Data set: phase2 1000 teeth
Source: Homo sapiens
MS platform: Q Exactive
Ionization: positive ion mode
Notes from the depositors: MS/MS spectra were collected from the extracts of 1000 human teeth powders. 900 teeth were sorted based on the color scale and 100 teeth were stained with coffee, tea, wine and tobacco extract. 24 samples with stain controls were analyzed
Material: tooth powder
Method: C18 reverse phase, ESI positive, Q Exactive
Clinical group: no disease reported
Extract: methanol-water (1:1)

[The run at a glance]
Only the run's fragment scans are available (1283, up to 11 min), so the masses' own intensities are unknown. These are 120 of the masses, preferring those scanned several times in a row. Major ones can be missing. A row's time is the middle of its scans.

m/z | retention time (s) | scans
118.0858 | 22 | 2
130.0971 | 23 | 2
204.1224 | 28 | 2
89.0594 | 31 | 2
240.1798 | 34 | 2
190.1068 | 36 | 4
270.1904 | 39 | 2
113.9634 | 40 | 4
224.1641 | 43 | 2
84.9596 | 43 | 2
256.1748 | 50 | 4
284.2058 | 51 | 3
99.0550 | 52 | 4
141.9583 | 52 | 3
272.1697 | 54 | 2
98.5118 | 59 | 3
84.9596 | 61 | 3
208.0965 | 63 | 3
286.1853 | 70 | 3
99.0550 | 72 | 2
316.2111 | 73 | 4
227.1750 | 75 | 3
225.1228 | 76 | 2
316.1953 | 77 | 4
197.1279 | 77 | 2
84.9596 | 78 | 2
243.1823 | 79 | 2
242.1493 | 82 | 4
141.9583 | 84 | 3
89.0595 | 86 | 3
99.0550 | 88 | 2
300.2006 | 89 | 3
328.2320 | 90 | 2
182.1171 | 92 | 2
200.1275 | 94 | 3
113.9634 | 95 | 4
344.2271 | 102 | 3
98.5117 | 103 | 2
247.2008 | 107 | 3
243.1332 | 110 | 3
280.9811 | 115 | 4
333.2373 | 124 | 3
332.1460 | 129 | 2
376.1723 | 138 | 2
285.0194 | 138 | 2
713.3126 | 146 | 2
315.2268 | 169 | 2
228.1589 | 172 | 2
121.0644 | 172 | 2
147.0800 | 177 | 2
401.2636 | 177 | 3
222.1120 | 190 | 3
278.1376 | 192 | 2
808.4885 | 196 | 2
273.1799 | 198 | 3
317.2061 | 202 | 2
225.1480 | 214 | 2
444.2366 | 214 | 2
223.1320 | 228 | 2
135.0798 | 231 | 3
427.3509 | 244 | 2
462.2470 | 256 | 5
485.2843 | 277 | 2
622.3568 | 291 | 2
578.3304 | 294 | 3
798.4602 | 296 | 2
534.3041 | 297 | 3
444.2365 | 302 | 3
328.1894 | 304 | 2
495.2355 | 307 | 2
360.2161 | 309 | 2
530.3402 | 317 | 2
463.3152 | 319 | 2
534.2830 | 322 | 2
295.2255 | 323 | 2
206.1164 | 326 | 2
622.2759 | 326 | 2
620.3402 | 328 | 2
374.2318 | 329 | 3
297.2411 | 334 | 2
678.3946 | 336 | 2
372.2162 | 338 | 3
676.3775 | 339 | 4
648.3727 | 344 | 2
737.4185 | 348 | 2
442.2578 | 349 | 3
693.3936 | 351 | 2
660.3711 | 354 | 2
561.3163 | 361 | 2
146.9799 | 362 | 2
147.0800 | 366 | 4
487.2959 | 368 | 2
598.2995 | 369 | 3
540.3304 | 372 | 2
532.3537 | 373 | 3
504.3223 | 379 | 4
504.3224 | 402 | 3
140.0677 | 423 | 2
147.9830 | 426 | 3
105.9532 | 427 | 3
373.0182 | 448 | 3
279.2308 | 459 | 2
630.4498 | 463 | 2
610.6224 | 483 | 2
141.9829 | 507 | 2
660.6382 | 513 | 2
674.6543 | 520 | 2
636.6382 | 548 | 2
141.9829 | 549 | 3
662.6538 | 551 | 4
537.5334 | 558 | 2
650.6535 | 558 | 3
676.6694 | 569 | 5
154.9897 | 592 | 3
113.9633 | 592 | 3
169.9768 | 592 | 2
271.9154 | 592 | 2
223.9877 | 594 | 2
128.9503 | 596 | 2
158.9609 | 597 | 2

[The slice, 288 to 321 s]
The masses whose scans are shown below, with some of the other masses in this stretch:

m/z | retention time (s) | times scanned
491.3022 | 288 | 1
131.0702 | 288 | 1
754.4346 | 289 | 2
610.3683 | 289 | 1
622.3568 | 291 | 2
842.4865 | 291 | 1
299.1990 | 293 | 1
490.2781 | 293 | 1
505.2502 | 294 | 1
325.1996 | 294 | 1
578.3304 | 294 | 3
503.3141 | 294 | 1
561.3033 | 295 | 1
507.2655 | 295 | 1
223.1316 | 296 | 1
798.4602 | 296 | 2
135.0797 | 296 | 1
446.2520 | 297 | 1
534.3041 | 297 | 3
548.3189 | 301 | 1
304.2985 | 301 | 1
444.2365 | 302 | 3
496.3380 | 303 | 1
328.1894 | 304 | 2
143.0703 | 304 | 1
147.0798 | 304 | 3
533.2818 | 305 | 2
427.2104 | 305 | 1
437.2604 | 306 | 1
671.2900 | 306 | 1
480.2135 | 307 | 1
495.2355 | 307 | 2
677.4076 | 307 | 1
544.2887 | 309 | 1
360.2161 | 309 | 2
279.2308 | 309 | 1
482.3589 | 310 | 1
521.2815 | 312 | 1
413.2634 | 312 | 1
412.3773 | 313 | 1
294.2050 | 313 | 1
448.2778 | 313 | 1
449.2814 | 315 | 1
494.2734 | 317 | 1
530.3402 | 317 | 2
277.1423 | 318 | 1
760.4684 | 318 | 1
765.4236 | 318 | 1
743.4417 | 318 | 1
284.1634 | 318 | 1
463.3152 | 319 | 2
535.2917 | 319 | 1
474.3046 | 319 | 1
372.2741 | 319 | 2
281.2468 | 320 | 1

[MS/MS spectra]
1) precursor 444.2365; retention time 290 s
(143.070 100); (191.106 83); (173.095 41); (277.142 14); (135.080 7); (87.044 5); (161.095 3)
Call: The ion is C25H34NO6+. (p = 1.00).
Peak assignments: 87.044 C4H7O2+; 135.080 C9H11O+; 143.070 C7H11O3+; 173.095 C12H13O+; 191.106 C12H15O2+; 277.142 C16H21O4+

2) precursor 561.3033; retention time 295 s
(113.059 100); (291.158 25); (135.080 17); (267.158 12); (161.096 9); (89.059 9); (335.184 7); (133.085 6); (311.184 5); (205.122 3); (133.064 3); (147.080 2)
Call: Ion formula probably C31H45O9+. (p = 0.51).
Peak assignments: 113.059 C6H9O2+; 135.080 C9H11O+; 161.096 C11H13O+; 267.158 C15H23O4+; 291.158 C17H23O4+; 311.184 C17H27O5+; 335.184 C19H27O5+

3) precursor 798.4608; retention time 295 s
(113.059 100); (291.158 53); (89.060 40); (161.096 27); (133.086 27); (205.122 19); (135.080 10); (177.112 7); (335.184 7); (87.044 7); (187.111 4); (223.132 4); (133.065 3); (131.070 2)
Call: Likely formula C41H64O14 ([M+NH4]+, ion C41H68NO14+). (p = 0.83).
Peak assignments: 87.044 C4H7O2+; 89.060 C4H9O2+; 113.059 C6H9O2+; 133.086 C6H13O3+; 135.080 C9H11O+; 161.096 C11H13O+; 177.112 C8H17O4+; 205.122 C13H17O2+; 291.158 C17H23O4+; 335.184 C19H27O5+

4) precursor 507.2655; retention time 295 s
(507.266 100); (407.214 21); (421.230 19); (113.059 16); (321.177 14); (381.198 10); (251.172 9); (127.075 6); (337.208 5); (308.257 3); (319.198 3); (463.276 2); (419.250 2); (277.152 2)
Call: Likely formula C24H40N2O8 ([M+Na]+, ion C24H40N2NaO8+). (p = 0.91).
Peak assignments: 113.059 C6H9O2+; 127.075 C7H11O2+; 251.172 C12H24N2NaO2+; 277.152 C13H22N2NaO3+; 308.257 C19H34NO2+; 319.198 C16H28N2NaO3+; 321.177 C15H26N2NaO4+; 337.208 C16H30N2NaO4+; 381.198 C17H30N2NaO6+; 407.214 C19H32N2NaO6+; 419.250 C21H36N2NaO5+; 421.230 C20H34N2NaO6+; 463.276 C23H40N2NaO6+; 507.266 C24H40N2NaO8+ precursor

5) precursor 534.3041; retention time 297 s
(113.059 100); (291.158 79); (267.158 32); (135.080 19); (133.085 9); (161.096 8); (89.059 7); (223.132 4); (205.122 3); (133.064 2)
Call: Likely formula C29H40O8 ([M+NH4]+, ion C29H44NO8+). (p = 0.96).
Ranked candidates for C29H40O8 [M+NH4]+: C=C(C)C(=O)OCCOCCOc1ccc(C(C)(C)c2ccc(OCCOCCOCCO)cc2)cc1 (in silico) (0.21); other (0.79)
Peak assignments: 113.059 C6H9O2+; 135.080 C9H11O+; 161.096 C11H13O+; 267.158 C15H23O4+; 291.158 C17H23O4+

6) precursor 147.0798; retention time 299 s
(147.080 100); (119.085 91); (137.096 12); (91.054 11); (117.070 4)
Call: The ion is C10H11O+. (p = 1.00).
Peak assignments: 91.054 C7H7+; 117.070 C9H9+; 119.085 C9H11+; 147.080 C10H11O+ precursor

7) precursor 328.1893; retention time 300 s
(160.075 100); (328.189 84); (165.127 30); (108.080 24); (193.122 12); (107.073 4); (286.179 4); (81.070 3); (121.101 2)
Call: The ion is C20H26NO3+. (p = 1.00).
Peak assignments: 108.080 C7H10N+; 160.075 C10H10NO+; 165.127 C11H17O+; 193.122 C12H17O2+; 328.189 C20H26NO3+ precursor

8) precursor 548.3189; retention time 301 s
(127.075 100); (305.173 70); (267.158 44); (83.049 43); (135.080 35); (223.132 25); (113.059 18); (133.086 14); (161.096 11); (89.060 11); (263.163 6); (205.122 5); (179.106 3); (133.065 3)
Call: Likely formula C30H42O8 ([M+NH4]+, ion C30H46NO8+). (p = 0.76).
Peak assignments: 83.049 C5H7O+; 113.059 C6H9O2+; 127.075 C7H11O2+; 135.080 C9H11O+; 161.096 C11H13O+; 205.122 C13H17O2+; 223.132 C13H19O3+; 263.163 C16H23O3+; 267.158 C15H23O4+; 305.173 C18H25O4+

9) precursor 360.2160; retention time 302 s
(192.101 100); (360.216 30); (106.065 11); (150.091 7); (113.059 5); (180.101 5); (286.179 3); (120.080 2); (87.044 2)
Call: The ion is C21H30NO4+. (p = 0.99).
Peak assignments: 106.065 C7H8N+; 113.059 C6H9O2+; 150.091 C9H12NO+; 180.101 C10H14NO2+; 192.101 C11H14NO2+; 360.216 C21H30NO4+ precursor

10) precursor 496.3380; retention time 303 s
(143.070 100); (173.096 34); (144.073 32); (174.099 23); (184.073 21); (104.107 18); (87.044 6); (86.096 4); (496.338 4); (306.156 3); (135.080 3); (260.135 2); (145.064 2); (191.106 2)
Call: The ion is C24H51NO7P+. (p = 1.00).
Peak assignments: 87.044 C4H7O2+; 104.107 C5H14NO+; 143.070 C7H11O3+; 173.096 C12H13O+; 184.073 C5H15NO4P+; 496.338 C24H51NO7P+ precursor

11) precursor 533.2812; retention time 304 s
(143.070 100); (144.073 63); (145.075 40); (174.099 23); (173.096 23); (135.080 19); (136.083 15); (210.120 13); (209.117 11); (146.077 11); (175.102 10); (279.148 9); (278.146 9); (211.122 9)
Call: Low-mass fragments fit 143.070 C7H11O3+, 135.080 C9H11O+.

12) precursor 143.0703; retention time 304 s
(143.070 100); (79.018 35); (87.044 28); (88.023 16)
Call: The ion is C7H11O3+. May be an in-source fragment. (p = 0.98).
Peak assignments: 79.018 C5H3O+; 87.044 C4H7O2+; 143.070 C7H11O3+ precursor

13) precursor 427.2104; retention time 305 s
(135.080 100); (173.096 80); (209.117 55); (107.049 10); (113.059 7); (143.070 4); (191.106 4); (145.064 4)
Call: The ion is C25H31O6+. (p = 0.98).
Peak assignments: 107.049 C7H7O+; 113.059 C6H9O2+; 135.080 C9H11O+; 143.070 C7H11O3+; 173.096 C12H13O+; 209.117 C12H17O3+

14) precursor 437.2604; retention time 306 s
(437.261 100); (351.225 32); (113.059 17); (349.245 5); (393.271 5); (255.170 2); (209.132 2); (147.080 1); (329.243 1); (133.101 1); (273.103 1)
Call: Mass differences fit CO2 to 393.271. Low-mass fragments fit 113.059 C6H9O2+. Ranked ion formulas (unconfirmed): C21H38N2NaO6+ 0.08.

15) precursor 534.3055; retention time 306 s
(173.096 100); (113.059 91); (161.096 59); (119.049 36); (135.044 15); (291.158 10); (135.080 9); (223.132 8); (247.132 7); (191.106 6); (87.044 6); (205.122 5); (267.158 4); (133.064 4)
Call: Ion formula probably C29H44NO8+. (p = 0.72).
Peak assignments: 87.044 C4H7O2+; 113.059 C6H9O2+; 119.049 C8H7O+; 133.064 C9H9O+; 135.044 C8H7O2+; 135.080 C9H11O+; 161.096 C11H13O+; 173.096 C12H13O+; 191.106 C12H15O2+; 205.122 C13H17O2+; 223.132 C13H19O3+; 247.132 C15H19O3+; 267.158 C15H23O4+; 291.158 C17H23O4+

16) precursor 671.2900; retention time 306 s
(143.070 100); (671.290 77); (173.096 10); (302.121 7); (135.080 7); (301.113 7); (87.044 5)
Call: Ranked ion formulas (unconfirmed): C32H47O15+ 0.55. The first would be C32H46O15 as [M+H]+. Assuming C32H47O15+: assigned ions: 301.113 C10H21O10+, 173.096 C12H13O+, 143.070 C7H11O3+, 135.080 C9H11O+, 87.044 C4H7O2+.

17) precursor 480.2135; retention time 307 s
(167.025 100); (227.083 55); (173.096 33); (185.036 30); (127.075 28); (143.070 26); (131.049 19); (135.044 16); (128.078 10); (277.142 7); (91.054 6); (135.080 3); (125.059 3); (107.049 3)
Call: Likely formula C25H31ClO6 ([M+NH4]+, ion C25H35ClNO6+). (p = 0.96).
Ranked candidates for C25H31ClO6 [M+NH4]+: C=C(C)C(=O)OCC(O)COc1ccc(C(C)(C)c2ccc(OCC(O)CCl)cc2)cc1 (in silico) (0.22); other (0.78)
Peak assignments: 91.054 C7H7+; 127.075 C7H11O2+; 131.049 C9H7O+; 135.044 C8H7O2+; 143.070 C7H11O3+; 167.025 C9H8ClO+; 173.096 C12H13O+; 185.036 C9H10ClO2+; 227.083 C12H16ClO2+; 277.142 C16H21O4+

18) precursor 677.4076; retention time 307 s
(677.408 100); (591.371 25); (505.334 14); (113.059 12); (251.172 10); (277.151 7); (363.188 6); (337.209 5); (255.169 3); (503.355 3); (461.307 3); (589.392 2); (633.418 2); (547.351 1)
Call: Ion formula probably C33H58N4NaO9+. (p = 0.53).
Peak assignments: 113.059 C6H9O2+; 251.172 C12H24N2NaO2+; 255.169 C13H23N2O3+; 589.392 C30H54N4NaO6+; 633.418 C32H58N4NaO7+; 677.408 C33H58N4NaO9+ precursor

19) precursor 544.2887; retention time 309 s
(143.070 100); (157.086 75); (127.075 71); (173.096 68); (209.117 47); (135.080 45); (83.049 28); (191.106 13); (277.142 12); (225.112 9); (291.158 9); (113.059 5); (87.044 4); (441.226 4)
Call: Likely formula C30H38O8 ([M+NH4]+, ion C30H42NO8+). (p = 0.99).
Ranked candidates for C30H38O8 [M+NH4]+: C=C(C)C(=O)OCC(O)COc1ccc(C(C)(C)c2ccc(OCC(O)COC(=O)C(=C)CC)cc2)cc1 (in silico) (0.13); other (0.87)
Peak assignments: 83.049 C5H7O+; 87.044 C4H7O2+; 113.059 C6H9O2+; 127.075 C7H11O2+; 135.080 C9H11O+; 143.070 C7H11O3+; 157.086 C8H13O3+; 173.096 C12H13O+; 191.106 C12H15O2+; 209.117 C12H17O3+; 225.112 C12H17O4+; 277.142 C16H21O4+; 291.158 C17H23O4+

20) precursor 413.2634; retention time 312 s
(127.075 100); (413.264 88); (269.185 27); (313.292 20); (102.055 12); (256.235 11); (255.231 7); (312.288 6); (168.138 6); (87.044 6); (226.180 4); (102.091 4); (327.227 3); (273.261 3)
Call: Likely formula C21H36N2O6 ([M+H]+, ion C21H37N2O6+). (p = 0.74).
Peak assignments: 87.044 C4H7O2+; 102.055 C4H8NO2+; 127.075 C7H11O2+; 168.138 C10H18NO+; 255.231 C16H31O2+; 269.185 C14H25N2O3+; 413.264 C21H37N2O6+ precursor

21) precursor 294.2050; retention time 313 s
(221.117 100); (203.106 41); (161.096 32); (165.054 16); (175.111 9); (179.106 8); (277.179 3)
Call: The ion is C17H28NO3+. (p = 1.00).
Peak assignments: 161.096 C11H13O+; 165.054 C9H9O3+; 175.111 C12H15O+; 179.106 C11H15O2+; 221.117 C13H17O3+

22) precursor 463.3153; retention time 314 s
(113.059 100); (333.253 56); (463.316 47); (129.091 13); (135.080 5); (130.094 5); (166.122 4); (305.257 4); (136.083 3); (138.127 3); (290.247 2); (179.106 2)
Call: Likely formula C26H42N2O5 ([M+H]+, ion C26H43N2O5+). (p = 0.72).
Peak assignments: 113.059 C6H9O2+; 129.091 C7H13O2+; 135.080 C9H11O+; 166.122 C10H16NO+; 333.253 C20H33N2O2+; 463.316 C26H43N2O5+ precursor

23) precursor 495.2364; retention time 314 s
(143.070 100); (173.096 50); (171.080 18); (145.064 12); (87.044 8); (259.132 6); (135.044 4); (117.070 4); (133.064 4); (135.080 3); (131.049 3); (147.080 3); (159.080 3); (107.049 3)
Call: The ion is C29H35O7+. (p = 1.00).
Peak assignments: 87.044 C4H7O2+; 117.070 C9H9+; 133.064 C9H9O+; 135.044 C8H7O2+; 143.070 C7H11O3+; 145.064 C10H9O+; 171.080 C12H11O+; 173.096 C12H13O+; 259.132 C16H19O3+

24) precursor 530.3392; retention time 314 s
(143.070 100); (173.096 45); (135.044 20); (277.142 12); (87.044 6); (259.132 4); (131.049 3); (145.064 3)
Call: Ion formula probably C26H48N3O8+. This scan alone may not settle the call. (p = 0.59).
Peak assignments: 87.044 C4H7O2+; 135.044 C8H7O2+; 143.070 C7H11O3+; 173.096 C12H13O+; 259.132 C16H19O3+; 277.142 C16H21O4+

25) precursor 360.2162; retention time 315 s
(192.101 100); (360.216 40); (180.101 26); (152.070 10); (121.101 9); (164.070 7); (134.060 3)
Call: The ion is C21H30NO4+. (p = 1.00).
Peak assignments: 121.101 C9H13+; 152.070 C8H10NO2+; 164.070 C9H10NO2+; 180.101 C10H14NO2+; 192.101 C11H14NO2+; 360.216 C21H30NO4+ precursor

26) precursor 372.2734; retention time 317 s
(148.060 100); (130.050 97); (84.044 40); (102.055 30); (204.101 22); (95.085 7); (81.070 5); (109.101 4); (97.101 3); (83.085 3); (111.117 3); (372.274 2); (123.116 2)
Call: Likely formula C20H37NO5 ([M+H]+, ion C20H38NO5+). (p = 1.00).
Ranked candidates for C20H37NO5 [M+H]+: 2-(pentadecanoylamino)pentanedioic acid, CCCCCCCCCCCCCCC(=O)NC(CCC(=O)O)C(=O)O (in silico) (0.10); other (0.90)
Peak assignments: 81.070 C6H9+; 84.044 C4H6NO+; 95.085 C7H11+; 102.055 C4H8NO2+; 130.050 C5H8NO3+; 148.060 C5H10NO4+; 204.101 C12H14NO2+; 372.274 C20H38NO5+ precursor

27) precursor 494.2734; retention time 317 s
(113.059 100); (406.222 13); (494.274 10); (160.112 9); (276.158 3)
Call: Ion formula probably C26H40NO8+. (p = 0.51).
Peak assignments: 113.059 C6H9O2+; 160.112 C11H14N+; 406.222 C22H32NO6+; 494.274 C26H40NO8+ precursor

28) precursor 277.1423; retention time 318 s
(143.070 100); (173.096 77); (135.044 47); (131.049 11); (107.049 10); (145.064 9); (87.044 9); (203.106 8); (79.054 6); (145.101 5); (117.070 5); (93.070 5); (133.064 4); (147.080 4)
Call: Ion formula probably C16H21O4+. (p = 0.53).
Ranked candidates for C16H20O4 [M+H]+: C=C(C)C(=O)OCC(O)COc1ccc2c(c1)C2CC (0.08); C=CCc1ccccc1OCC(O)COC(=O)C(=C)C (in silico) (0.04); other (0.88)
Peak assignments: 79.054 C6H7+; 87.044 C4H7O2+; 93.070 C7H9+; 107.049 C7H7O+; 117.070 C9H9+; 131.049 C9H7O+; 133.064 C9H9O+; 135.044 C8H7O2+; 143.070 C7H11O3+; 145.064 C10H9O+; 145.101 C11H13+; 147.080 C10H11O+; 173.096 C12H13O+; 203.106 C13H15O2+

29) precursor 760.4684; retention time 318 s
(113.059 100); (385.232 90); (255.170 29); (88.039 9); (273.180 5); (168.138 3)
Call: Low-mass fragments fit 113.059 C6H9O2+, 88.039 C3H6NO2+.

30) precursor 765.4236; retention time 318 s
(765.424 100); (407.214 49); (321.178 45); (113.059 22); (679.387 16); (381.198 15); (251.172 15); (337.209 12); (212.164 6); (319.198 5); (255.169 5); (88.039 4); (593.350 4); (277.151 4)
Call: Low-mass fragments fit 113.059 C6H9O2+, 88.039 C3H6NO2+.

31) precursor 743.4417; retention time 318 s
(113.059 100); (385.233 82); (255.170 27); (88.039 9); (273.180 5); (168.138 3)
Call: Low-mass fragments fit 113.059 C6H9O2+, 88.039 C3H6NO2+. Ranked ion formulas (unconfirmed): C36H63N4O12+ 0.16.

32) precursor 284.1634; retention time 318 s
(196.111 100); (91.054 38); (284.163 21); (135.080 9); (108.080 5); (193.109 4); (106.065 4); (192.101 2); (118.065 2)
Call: Likely formula C18H21NO2 ([M+H]+, ion C18H22NO2+). (p = 0.97).
Ranked candidates for C18H21NO2 [M+H]+: ethyl 3-(N-benzylanilino)propanoate, CCOC(=O)CCN(Cc1ccccc1)c1ccccc1 (0.25); methyl (2R)-3-(N-benzylanilino)-2-methylpropanoate, COC(=O)C(C)CN(Cc1ccccc1)c1ccccc1 (0.04); other (0.71)
Peak assignments: 91.054 C7H7+; 108.080 C7H10N+; 135.080 C9H11O+; 196.111 C14H14N+; 284.163 C18H22NO2+ precursor

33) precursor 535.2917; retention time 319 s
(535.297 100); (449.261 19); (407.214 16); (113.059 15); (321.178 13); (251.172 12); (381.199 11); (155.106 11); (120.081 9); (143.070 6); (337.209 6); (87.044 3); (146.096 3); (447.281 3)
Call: Low-mass fragments fit 155.106 C9H15O2+, 146.096 C10H12N+, 143.070 C7H11O3+, 120.081 C8H10N+, 113.059 C6H9O2+, 87.044 C4H7O2+.

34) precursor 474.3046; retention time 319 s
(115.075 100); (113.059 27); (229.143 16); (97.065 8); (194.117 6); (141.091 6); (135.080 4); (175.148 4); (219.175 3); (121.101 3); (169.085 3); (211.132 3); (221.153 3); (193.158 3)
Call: Likely formula C24H40O8 ([M+NH4]+, ion C24H44NO8+). (p = 0.96).
Peak assignments: 97.065 C6H9O+; 113.059 C6H9O2+; 115.075 C6H11O2+; 135.080 C9H11O+; 141.091 C8H13O2+; 194.117 C11H16NO2+; 229.143 C12H21O4+

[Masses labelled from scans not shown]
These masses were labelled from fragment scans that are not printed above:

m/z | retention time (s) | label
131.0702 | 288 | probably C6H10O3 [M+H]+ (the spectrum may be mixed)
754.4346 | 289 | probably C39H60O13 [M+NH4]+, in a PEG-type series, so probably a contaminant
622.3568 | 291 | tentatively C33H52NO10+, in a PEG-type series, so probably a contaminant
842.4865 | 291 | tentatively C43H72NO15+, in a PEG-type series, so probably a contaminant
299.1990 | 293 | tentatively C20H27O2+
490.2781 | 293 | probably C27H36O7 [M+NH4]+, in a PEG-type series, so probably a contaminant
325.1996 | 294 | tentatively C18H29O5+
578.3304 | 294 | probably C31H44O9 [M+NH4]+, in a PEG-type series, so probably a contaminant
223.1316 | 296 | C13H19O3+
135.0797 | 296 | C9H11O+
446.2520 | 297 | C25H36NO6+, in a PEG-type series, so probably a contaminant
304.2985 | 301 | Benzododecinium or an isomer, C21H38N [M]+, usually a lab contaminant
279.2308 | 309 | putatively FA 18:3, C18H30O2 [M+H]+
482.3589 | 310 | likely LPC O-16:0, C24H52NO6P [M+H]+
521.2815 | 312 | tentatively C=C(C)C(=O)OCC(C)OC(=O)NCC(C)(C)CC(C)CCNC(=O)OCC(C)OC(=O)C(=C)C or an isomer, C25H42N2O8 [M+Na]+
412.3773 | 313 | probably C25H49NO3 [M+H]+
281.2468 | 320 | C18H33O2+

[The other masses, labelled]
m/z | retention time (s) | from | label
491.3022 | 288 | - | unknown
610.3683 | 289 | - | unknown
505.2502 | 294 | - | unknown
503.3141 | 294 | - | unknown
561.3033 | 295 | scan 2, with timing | probably [M+H]+ of the molecule that gives 578.3304 (C31H44O9), in a PEG-type series, so probably a contaminant
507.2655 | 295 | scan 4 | probably C24H40N2O8 [M+Na]+
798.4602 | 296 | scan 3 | probably C41H64O14 [M+NH4]+, in a PEG-type series, so probably a contaminant
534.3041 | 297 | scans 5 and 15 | probably C29H40O8 [M+NH4]+, in a PEG-type series, so probably a contaminant
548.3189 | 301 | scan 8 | probably C30H42O8 [M+NH4]+
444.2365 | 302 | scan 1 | C25H34NO6+
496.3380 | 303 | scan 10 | C24H51NO7P+
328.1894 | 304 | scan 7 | C20H26NO3+
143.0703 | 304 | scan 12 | C7H11O3+
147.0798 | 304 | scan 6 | C10H11O+
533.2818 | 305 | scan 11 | unknown
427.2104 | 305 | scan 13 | C25H31O6+
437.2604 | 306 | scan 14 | unknown
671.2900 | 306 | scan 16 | unknown
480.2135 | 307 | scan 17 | probably C25H31ClO6 [M+NH4]+
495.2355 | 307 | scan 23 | C29H35O7+
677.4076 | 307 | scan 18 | tentatively C33H58N4NaO9+
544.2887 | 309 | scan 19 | probably C30H38O8 [M+NH4]+
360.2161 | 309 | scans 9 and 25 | C21H30NO4+
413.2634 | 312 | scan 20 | probably C21H36N2O6 [M+H]+
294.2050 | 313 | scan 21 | C17H28NO3+
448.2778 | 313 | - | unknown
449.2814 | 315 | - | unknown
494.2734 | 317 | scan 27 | tentatively C26H40NO8+
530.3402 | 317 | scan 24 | tentatively C26H48N3O8+
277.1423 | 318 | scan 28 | tentatively C16H21O4+
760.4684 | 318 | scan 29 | unknown
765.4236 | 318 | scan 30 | unknown
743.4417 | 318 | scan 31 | unknown
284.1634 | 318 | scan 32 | probably C18H21NO2 [M+H]+
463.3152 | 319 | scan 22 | probably C26H42N2O5 [M+H]+
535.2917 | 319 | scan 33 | unknown
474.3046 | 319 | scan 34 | probably C24H40O8 [M+NH4]+
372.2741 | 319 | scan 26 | probably C20H37NO5 [M+H]+

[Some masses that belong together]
- At 294 s, 2 masses probably come from one molecule, C31H44O9, in a PEG-type series, so probably a contaminant: 578.3304 [M+NH4]+ and 561.3033 [M+H]+.